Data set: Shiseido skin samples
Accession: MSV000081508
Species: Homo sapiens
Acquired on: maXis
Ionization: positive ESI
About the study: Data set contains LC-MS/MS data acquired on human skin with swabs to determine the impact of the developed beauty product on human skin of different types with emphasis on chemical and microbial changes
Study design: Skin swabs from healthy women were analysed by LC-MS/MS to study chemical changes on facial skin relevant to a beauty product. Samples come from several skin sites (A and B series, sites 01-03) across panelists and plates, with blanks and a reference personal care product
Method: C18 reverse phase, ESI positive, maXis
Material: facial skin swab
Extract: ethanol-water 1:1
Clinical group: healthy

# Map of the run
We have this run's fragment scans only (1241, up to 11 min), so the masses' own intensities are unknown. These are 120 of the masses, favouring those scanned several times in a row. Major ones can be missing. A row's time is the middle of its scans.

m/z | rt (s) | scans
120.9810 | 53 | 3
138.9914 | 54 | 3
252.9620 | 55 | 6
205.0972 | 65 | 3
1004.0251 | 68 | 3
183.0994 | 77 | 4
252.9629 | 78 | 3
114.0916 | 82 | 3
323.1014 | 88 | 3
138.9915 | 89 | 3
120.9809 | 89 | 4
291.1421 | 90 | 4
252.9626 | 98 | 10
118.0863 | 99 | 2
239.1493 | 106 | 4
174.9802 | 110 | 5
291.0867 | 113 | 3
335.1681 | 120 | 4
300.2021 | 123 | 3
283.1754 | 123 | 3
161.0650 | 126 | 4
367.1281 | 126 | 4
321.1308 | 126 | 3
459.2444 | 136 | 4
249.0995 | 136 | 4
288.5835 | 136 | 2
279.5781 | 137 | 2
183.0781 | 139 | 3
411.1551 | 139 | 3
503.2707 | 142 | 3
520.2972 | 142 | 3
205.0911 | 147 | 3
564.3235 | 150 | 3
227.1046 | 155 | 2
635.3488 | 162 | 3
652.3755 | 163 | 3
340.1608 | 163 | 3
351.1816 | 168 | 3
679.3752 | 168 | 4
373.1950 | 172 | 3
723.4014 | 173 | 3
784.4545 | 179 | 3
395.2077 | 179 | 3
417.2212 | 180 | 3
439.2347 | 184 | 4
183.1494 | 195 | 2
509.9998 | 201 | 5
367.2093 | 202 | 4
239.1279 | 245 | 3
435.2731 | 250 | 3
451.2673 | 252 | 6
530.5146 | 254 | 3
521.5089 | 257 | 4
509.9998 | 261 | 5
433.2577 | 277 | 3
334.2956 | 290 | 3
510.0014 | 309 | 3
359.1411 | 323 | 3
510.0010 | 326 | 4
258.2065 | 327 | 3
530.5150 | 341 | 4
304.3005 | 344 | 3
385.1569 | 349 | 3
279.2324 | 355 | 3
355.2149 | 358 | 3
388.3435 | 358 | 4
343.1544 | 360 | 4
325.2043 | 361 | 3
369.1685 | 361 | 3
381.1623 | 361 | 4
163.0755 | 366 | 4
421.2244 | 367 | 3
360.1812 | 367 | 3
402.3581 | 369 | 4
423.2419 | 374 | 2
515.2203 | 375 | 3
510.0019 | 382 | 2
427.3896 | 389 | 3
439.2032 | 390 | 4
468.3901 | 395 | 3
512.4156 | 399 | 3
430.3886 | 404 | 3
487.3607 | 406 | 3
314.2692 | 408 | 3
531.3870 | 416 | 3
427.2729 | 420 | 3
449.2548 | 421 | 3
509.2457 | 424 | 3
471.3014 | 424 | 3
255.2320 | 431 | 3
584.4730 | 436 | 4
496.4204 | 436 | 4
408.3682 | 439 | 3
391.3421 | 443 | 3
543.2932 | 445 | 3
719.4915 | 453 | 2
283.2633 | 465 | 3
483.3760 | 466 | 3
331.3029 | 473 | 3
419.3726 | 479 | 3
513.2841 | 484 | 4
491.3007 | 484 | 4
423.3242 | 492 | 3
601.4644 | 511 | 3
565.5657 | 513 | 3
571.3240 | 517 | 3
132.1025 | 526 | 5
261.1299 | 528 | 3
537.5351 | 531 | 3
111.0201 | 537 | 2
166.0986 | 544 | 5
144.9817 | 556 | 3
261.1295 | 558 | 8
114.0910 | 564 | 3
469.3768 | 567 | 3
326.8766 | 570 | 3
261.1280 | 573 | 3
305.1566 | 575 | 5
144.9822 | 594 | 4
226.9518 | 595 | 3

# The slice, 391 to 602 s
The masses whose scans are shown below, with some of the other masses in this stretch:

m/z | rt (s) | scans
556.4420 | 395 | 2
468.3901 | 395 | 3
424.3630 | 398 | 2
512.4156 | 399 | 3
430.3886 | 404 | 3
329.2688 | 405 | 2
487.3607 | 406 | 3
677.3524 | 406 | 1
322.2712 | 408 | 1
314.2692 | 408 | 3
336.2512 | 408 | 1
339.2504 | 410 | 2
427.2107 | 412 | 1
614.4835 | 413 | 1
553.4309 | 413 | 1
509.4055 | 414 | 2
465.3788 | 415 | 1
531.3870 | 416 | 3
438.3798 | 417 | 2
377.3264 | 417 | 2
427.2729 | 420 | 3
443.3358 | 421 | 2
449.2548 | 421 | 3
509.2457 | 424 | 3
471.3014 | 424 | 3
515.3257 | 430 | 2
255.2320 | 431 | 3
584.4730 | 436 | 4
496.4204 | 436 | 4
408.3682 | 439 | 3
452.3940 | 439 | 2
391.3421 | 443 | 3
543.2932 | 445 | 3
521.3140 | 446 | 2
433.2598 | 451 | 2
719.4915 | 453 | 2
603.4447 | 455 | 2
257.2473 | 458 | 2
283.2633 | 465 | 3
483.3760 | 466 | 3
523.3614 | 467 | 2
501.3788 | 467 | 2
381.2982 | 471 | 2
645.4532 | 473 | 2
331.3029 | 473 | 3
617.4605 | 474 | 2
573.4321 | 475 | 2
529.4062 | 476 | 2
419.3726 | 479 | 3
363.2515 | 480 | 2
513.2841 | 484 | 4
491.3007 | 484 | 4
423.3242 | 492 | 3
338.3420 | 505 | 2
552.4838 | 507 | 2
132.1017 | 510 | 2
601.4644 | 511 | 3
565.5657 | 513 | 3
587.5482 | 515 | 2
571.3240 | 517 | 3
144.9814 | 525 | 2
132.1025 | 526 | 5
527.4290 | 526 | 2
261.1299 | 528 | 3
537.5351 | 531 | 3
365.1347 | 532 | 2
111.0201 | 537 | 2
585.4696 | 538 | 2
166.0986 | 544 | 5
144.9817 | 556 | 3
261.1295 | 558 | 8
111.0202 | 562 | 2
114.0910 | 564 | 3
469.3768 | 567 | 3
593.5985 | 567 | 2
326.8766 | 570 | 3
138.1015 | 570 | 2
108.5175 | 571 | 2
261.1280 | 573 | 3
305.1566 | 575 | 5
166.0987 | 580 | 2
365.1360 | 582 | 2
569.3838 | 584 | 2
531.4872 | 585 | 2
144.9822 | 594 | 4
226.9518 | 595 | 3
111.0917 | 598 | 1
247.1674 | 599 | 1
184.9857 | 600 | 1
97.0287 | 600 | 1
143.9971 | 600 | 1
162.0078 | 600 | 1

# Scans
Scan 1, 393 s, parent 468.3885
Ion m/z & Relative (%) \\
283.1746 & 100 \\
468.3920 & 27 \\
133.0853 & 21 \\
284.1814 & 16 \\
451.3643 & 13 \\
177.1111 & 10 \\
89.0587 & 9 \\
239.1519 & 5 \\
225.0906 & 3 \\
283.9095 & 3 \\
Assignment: Likely formula C24H50O7 ([M+NH4]+, ion C24H54NO7+). Confidence 0.90.
Peaks: 283.1746 C12H27O7+; 451.3643 C24H51O7+ loss of NH3; 468.3920 precursor
Possible structures for C24H50O7 [M+NH4]+ (probability): 0.35 Hexaethylene glycol monododecyl ether, CCCCCCCCCCCCOCCOCCOCCOCCOCCOCCO; 0.08 CCCCCCCCCCC(C)OCCOCCOCCOCCOCCOCCO (in silico); 0.57 something else

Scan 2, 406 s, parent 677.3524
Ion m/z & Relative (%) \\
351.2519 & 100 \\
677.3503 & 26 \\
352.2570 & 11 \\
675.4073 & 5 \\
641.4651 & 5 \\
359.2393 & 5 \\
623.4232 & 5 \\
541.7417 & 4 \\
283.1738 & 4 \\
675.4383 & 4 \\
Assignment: Ranked ion formulas (unconfirmed): C36H53O12+, score 0.19.

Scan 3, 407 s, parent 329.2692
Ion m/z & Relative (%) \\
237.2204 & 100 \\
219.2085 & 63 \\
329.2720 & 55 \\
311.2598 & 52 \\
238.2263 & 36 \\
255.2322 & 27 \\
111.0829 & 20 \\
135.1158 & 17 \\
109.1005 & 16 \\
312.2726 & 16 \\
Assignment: Likely the lipid MG 16:1 (C19H36O4, [M+H]+). Confidence 0.73.
Peaks: 109.1005 C8H13+; 135.1158 C10H15+; 219.2085 C16H27+; 237.2204 C16H29O+ loss of C3H8O3; 255.2322 C16H31O2+ loss of C3H6O2; 311.2598 C19H35O3+ loss of H2O; 329.2720 precursor

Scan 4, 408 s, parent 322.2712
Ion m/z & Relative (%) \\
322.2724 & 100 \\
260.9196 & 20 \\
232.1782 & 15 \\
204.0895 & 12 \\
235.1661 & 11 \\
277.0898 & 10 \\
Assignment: Ion formula probably C20H36NO2+. A better scan would help confirm this.

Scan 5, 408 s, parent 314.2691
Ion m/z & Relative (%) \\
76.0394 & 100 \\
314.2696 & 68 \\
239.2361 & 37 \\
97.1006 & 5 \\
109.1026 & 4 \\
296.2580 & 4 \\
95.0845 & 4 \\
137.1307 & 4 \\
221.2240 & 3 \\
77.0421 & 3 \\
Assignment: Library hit: N-palmitoylglycine; C18H35NO3; [M+H]+; CCCCCCCCCCCCCCCC(=O)NCC(=O)O. Chain isomers are possible.
Peaks: 76.0394 C2H6NO2+; 95.0845 C7H11+; 97.1006 C7H13+; 109.1026 C8H13+; 137.1307 C10H17+; 221.2240 C16H29+ loss of C2H7NO3; 239.2361 C16H31O+ loss of C2H5NO2; 296.2580 C18H34NO2+ loss of H2O; 314.2696 precursor

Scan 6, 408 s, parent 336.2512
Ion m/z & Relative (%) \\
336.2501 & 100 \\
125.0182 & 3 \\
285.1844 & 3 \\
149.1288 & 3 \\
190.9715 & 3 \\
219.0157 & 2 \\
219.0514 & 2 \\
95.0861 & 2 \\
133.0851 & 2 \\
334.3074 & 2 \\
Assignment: Appears at about the same time as scan 5, and together they fit one molecule, C18H35NO3, as [M+H]+ there and [M+Na]+ here. That would make the ion C18H35NNaO3+.

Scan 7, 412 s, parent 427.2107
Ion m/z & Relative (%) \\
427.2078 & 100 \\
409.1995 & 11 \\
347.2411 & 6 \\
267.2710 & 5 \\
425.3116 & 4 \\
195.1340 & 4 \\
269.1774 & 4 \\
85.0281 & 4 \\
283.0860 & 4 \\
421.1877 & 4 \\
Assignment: Precursor loses H2O to 409.1995, HPO3 to 347.2411.

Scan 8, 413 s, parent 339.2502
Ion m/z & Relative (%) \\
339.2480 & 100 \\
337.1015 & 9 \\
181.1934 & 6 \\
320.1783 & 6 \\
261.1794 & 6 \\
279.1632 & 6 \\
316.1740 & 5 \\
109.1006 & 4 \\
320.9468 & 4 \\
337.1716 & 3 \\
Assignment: Composition C18H36NaO4+; not identified further. Another ion of the same compound would help confirm this.

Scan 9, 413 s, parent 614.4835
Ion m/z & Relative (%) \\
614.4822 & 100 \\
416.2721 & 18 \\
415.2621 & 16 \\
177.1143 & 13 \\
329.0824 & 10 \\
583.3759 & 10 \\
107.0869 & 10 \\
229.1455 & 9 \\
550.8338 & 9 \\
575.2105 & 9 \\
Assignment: Ion formula probably C31H68NO10+. Another ion of the same compound would help confirm this.

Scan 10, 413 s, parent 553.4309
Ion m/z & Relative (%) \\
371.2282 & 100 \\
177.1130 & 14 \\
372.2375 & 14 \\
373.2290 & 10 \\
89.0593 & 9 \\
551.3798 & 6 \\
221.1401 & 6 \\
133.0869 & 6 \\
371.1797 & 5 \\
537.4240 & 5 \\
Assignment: Ion formula probably C29H61O9+. Confidence 0.59.
Peaks: 89.0593 C4H9O2+; 133.0869 C6H13O3+; 177.1130 C8H17O4+; 221.1401 C10H21O5+; 371.2282 C16H35O9+

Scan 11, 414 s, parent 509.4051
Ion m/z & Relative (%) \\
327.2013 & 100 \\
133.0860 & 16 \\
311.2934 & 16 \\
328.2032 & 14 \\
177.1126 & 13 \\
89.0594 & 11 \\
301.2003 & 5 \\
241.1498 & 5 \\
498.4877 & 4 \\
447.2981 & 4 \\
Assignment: Ion formula probably C27H57O8+. Another ion of the same compound would help confirm this. Confidence 0.88.
Peaks: 327.2013 C14H31O8+

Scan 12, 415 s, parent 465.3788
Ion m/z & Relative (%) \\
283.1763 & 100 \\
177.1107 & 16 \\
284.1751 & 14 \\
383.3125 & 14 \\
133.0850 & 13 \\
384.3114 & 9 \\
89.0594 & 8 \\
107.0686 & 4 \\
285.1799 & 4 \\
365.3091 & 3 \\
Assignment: Likely formula C25H52O7 ([M+H]+, ion C25H53O7+). Confidence 0.94. Likely class: Organooxygen compounds.
Peaks: 283.1763 C12H27O7+; 383.3125 C23H43O4+
Possible structures for C25H52O7 [M+H]+ (probability): 0.08 CCCCCCCCCCCCCOCCOCCOCCOCCOCCOCCO; 0.04 CCCCCCCCC(CCCC)OCCOCCOCCOCCOCCOCCO; 0.04 CCCCCCCC(CCCCC)OCCOCCOCCOCCOCCOCCO; 0.03 CCCCCCCCCCCC(C)OCCOCCOCCOCCOCCOCCO (in silico); 0.81 something else

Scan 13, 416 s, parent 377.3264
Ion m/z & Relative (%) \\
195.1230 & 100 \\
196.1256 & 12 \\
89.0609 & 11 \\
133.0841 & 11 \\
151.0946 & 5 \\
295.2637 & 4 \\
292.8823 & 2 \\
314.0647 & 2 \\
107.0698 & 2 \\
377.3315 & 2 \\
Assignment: Composition C21H45O5+; not identified further. Another ion of the same compound would help confirm this. Confidence 0.95.
Peaks: 195.1230 C8H19O5+

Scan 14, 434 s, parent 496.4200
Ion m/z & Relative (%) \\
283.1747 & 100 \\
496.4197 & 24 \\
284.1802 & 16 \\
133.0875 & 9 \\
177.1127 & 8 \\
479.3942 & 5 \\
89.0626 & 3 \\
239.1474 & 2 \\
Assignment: Likely formula C26H54O7 ([M+NH4]+, ion C26H58NO7+). Confidence 0.97.
Peaks: 283.1747 C12H27O7+; 479.3942 C26H55O7+ loss of NH3; 496.4197 precursor
Possible structures for C26H54O7 [M+NH4]+ (probability): 0.28 3,6,9,12,15,18-Hexaoxadotriacontan-1-ol, CCCCCCCCCCCCCCOCCOCCOCCOCCOCCOCCO; 0.05 CCCCCCCCCCCCC(C)OCCOCCOCCOCCOCCOCCO (in silico); 0.67 something else

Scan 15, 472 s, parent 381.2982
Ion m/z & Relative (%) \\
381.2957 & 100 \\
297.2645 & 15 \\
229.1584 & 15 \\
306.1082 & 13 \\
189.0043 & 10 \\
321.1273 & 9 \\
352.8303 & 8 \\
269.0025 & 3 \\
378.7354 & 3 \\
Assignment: Ion formula probably C21H42NaO4+. Another ion of the same compound would help confirm this.

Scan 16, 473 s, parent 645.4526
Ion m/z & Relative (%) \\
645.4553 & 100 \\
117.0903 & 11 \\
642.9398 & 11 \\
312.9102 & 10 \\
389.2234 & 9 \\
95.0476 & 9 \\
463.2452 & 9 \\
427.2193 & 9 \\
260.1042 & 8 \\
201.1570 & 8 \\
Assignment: Ion formula probably C33H66NaO10+. Another ion of the same compound would help confirm this.

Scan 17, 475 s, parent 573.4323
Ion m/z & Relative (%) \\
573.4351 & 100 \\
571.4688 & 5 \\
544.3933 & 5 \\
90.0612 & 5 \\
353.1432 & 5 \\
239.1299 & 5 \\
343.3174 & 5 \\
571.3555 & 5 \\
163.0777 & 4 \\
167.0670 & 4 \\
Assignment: Composition C30H62NaO8+; not identified further. Another ion of the same compound would help confirm this.

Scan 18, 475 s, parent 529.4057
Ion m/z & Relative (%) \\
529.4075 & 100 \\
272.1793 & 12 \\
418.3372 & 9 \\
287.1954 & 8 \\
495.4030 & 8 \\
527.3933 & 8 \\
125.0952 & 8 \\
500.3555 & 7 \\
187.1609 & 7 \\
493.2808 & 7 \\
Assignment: Composition C28H58NaO7+; not identified further. Another ion of the same compound would help confirm this.

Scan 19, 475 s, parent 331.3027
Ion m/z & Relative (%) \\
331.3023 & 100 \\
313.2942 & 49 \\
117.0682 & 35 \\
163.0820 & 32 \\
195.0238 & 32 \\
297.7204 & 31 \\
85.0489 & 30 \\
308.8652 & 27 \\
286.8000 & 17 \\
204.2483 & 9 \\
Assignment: Precursor loses H2O to 313.2942.

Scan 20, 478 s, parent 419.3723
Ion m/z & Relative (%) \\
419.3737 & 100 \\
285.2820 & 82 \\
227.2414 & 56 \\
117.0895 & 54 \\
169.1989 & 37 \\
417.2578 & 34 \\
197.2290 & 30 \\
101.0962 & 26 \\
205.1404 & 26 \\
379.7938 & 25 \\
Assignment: Composition C24H51O5+; not identified further. A better scan would help confirm this.

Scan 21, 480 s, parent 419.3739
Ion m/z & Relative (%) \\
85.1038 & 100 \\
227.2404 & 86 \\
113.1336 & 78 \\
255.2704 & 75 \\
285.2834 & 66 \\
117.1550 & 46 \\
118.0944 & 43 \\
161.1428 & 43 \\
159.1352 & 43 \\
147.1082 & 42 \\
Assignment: Low-mass fragments fit 113.1336 C8H17+.

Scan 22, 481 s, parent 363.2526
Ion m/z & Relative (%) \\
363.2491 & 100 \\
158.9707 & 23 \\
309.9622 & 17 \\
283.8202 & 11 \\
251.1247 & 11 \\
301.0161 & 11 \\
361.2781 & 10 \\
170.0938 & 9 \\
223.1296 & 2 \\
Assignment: Ion formula probably C22H35O4+. A better scan would help confirm this.

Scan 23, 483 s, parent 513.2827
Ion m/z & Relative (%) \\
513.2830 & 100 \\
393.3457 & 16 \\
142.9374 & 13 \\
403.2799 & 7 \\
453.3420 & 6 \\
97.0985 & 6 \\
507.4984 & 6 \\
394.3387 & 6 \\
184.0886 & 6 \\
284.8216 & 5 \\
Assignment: No confident match or formula.

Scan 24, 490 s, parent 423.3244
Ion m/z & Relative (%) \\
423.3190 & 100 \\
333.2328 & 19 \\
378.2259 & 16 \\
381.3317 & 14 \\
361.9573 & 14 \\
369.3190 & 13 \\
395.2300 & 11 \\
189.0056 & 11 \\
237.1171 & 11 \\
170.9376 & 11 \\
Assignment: Ion formula probably C27H44NaO2+. Another ion of the same compound would help confirm this.

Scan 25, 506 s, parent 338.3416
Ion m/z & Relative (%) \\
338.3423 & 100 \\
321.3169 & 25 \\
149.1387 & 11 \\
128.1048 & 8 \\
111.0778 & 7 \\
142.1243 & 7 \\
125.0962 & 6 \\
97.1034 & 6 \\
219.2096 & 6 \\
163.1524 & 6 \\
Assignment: Likely formula C22H43NO ([M+H]+, ion C22H44NO+).

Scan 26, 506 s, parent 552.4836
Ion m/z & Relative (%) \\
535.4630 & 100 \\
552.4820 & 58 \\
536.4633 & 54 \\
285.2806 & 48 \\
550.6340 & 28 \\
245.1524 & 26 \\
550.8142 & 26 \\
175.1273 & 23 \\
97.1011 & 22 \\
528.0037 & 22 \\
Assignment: Ion formula probably C30H66NO7+. A better scan would help confirm this.

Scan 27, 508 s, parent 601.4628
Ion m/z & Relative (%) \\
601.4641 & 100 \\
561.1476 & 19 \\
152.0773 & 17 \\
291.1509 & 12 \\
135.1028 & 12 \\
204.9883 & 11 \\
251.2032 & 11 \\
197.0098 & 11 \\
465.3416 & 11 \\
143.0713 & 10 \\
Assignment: Ion formula probably C32H66NaO8+. Another ion of the same compound would help confirm this.

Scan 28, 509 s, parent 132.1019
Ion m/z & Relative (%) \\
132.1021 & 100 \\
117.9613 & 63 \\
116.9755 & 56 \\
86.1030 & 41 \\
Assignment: Composition C6H14NO2+; not identified further. Much of the strong signal is not assigned to this ion.

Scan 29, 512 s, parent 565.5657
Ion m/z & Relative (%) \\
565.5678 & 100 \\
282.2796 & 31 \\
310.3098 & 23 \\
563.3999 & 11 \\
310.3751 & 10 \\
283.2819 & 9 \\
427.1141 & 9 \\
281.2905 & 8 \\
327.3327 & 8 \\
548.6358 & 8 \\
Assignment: Composition C36H73N2O2+; not identified further. A better scan would help confirm this.

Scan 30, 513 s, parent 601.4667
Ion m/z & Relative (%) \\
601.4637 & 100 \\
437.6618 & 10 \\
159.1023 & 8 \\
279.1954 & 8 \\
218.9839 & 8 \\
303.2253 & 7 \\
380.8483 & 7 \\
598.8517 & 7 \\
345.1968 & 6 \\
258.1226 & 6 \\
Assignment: Ion formula probably C32H66NaO8+. Another ion of the same compound would help confirm this.

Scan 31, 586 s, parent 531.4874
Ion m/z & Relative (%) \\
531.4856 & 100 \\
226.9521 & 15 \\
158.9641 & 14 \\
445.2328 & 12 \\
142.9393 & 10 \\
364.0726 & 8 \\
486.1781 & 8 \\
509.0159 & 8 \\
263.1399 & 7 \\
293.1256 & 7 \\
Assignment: Composition C32H64N2NaO2+; not identified further. Another ion of the same compound would help confirm this.

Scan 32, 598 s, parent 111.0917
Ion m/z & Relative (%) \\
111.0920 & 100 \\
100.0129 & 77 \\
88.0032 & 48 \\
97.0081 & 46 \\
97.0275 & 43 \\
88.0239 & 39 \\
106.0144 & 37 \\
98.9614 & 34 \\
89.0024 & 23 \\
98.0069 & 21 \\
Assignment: Ion formula probably C6H11N2+. Much of the strong signal is not assigned to this ion.

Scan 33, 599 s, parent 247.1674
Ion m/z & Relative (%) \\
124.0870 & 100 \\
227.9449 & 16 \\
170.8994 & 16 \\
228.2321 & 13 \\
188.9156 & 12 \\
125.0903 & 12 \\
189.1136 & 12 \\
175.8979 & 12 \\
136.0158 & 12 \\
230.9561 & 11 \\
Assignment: Ion formula probably C12H19N6+. A better scan would help confirm this.

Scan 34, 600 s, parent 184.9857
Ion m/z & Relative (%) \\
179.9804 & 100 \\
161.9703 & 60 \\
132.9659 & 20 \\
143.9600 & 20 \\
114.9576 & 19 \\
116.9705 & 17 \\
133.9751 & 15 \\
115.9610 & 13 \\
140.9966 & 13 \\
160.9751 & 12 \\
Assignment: Likely inorganic or metal-containing ion. A better scan would help confirm this. Confidence 0.78.

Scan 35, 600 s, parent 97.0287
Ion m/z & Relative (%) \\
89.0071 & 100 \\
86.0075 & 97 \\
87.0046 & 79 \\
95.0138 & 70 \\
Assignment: Ion formula probably C5H5O2+.

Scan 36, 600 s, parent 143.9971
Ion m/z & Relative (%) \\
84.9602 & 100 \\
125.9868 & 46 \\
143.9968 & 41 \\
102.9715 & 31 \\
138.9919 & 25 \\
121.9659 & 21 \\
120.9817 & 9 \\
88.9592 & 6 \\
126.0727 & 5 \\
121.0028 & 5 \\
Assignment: Likely inorganic or metal-containing ion. Confidence 0.80.

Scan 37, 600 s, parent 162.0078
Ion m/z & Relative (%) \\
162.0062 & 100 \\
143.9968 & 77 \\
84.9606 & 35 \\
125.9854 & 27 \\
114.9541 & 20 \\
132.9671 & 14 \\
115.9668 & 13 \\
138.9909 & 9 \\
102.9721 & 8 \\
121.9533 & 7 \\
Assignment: Likely inorganic or metal-containing ion. A better scan would help confirm this. Confidence 0.78.

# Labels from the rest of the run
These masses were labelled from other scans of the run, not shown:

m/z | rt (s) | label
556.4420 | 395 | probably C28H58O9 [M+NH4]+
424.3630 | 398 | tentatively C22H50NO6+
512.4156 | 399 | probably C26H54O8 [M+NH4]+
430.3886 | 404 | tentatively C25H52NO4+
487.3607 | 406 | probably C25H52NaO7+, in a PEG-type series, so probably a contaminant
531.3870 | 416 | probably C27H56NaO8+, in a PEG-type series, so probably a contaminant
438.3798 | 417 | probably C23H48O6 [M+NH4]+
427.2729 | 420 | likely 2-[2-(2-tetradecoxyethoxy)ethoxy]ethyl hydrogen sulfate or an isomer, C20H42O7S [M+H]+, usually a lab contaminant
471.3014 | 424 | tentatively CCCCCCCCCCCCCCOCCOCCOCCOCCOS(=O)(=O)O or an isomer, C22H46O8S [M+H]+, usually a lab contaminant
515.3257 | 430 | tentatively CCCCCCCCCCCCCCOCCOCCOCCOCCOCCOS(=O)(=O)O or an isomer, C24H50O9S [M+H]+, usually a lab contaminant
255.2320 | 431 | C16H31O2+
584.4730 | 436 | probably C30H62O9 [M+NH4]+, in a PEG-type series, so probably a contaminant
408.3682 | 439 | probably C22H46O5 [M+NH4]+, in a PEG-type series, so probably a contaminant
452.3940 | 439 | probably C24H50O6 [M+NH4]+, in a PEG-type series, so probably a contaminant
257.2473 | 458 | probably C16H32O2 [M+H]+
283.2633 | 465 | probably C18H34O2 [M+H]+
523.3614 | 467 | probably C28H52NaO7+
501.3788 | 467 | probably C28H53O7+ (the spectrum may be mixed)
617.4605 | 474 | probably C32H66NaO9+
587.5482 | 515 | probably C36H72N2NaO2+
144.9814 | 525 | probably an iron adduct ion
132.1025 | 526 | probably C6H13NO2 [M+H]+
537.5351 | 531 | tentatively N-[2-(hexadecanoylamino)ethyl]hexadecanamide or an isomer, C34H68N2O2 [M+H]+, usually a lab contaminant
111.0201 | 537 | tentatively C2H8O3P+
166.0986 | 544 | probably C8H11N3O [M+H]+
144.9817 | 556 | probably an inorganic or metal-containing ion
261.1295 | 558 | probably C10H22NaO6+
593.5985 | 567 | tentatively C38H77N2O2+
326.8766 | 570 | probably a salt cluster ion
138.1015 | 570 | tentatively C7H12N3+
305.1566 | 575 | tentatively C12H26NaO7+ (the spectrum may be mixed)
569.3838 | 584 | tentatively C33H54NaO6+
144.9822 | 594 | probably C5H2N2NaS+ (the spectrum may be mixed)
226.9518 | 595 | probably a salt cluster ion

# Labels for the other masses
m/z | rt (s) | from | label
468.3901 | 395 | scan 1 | probably C24H50O7 [M+NH4]+
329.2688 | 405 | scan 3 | likely MG 16:1, C19H36O4 [M+H]+
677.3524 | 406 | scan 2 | not assigned
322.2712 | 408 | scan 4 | tentatively C20H36NO2+
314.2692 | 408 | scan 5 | putatively N-palmitoylglycine or an isomer, C18H35NO3 [M+H]+
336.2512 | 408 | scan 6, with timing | probably [M+Na]+ of the molecule that gives 314.2692 (putatively N-palmitoylglycine or an isomer)
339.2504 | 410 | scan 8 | probably C18H36NaO4+
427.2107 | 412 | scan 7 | not assigned
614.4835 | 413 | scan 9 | tentatively C31H68NO10+
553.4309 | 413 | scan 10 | tentatively C29H61O9+
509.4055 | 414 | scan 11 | tentatively C27H57O8+
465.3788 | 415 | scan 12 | probably C25H52O7 [M+H]+
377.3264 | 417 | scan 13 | probably C21H45O5+
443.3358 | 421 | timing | probably [M+Na]+ of the molecule that gives 438.3798 (C23H48O6)
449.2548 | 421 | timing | probably [M+Na]+ of the molecule that gives 427.2729 (C20H42O7S), usually a lab contaminant
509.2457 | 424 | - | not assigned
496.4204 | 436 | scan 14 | probably C26H54O7 [M+NH4]+, in a PEG-type series, so probably a contaminant
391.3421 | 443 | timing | probably [M+H]+ of the molecule that gives 408.3682 (C22H46O5), in a PEG-type series, so probably a contaminant
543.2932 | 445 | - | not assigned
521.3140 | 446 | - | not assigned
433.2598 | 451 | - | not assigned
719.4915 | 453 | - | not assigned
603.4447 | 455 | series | probably an ethoxylated polymer, one of a series with steps of C2H4O
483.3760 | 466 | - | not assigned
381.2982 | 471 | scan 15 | tentatively C21H42NaO4+
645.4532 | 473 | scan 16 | tentatively C33H66NaO10+
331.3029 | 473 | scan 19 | not assigned
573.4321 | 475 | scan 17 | probably C30H62NaO8+
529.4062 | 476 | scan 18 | probably C28H58NaO7+
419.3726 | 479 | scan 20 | probably C24H51O5+
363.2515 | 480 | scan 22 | tentatively C22H35O4+
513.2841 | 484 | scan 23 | not assigned
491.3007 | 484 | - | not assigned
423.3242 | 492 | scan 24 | tentatively C27H44NaO2+
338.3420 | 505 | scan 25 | probably C22H43NO [M+H]+
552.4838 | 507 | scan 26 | tentatively C30H66NO7+
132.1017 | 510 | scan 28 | probably C6H14NO2+ (the spectrum may be mixed)
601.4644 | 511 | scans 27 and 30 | tentatively C32H66NaO8+
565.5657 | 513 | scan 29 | probably C36H73N2O2+
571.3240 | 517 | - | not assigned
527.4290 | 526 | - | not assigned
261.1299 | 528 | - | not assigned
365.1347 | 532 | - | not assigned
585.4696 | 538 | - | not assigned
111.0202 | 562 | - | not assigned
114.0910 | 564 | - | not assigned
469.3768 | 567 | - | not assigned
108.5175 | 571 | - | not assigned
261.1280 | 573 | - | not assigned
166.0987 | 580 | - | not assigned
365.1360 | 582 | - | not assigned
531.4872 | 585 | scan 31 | probably C32H64N2NaO2+
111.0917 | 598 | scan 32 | tentatively C6H11N2+ (the spectrum may be mixed)
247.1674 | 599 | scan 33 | tentatively C12H19N6+
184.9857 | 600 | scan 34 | probably an inorganic or metal-containing ion
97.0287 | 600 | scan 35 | tentatively C5H5O2+
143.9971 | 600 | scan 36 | probably an inorganic or metal-containing ion
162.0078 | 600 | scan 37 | probably an inorganic or metal-containing ion

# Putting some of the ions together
- At 408 s, 2 masses probably come from one molecule, putatively N-palmitoylglycine or an isomer (C18H35NO3): 314.2692 [M+H]+ and 336.2512 [M+Na]+.
- At 417 s, 2 masses probably come from one molecule, C23H48O6: 438.3798 [M+NH4]+ and 443.3358 [M+Na]+.
- At 420 s, 2 masses probably come from one molecule, likely 2-[2-(2-tetradecoxyethoxy)ethoxy]ethyl hydrogen sulfate or an isomer (C20H42O7S), usually a lab contaminant: 427.2729 [M+H]+ and 449.2548 [M+Na]+.
- At 439 s, 2 masses probably come from one molecule, C22H46O5, in a PEG-type series, so probably a contaminant: 408.3682 [M+NH4]+ and 391.3421 [M+H]+.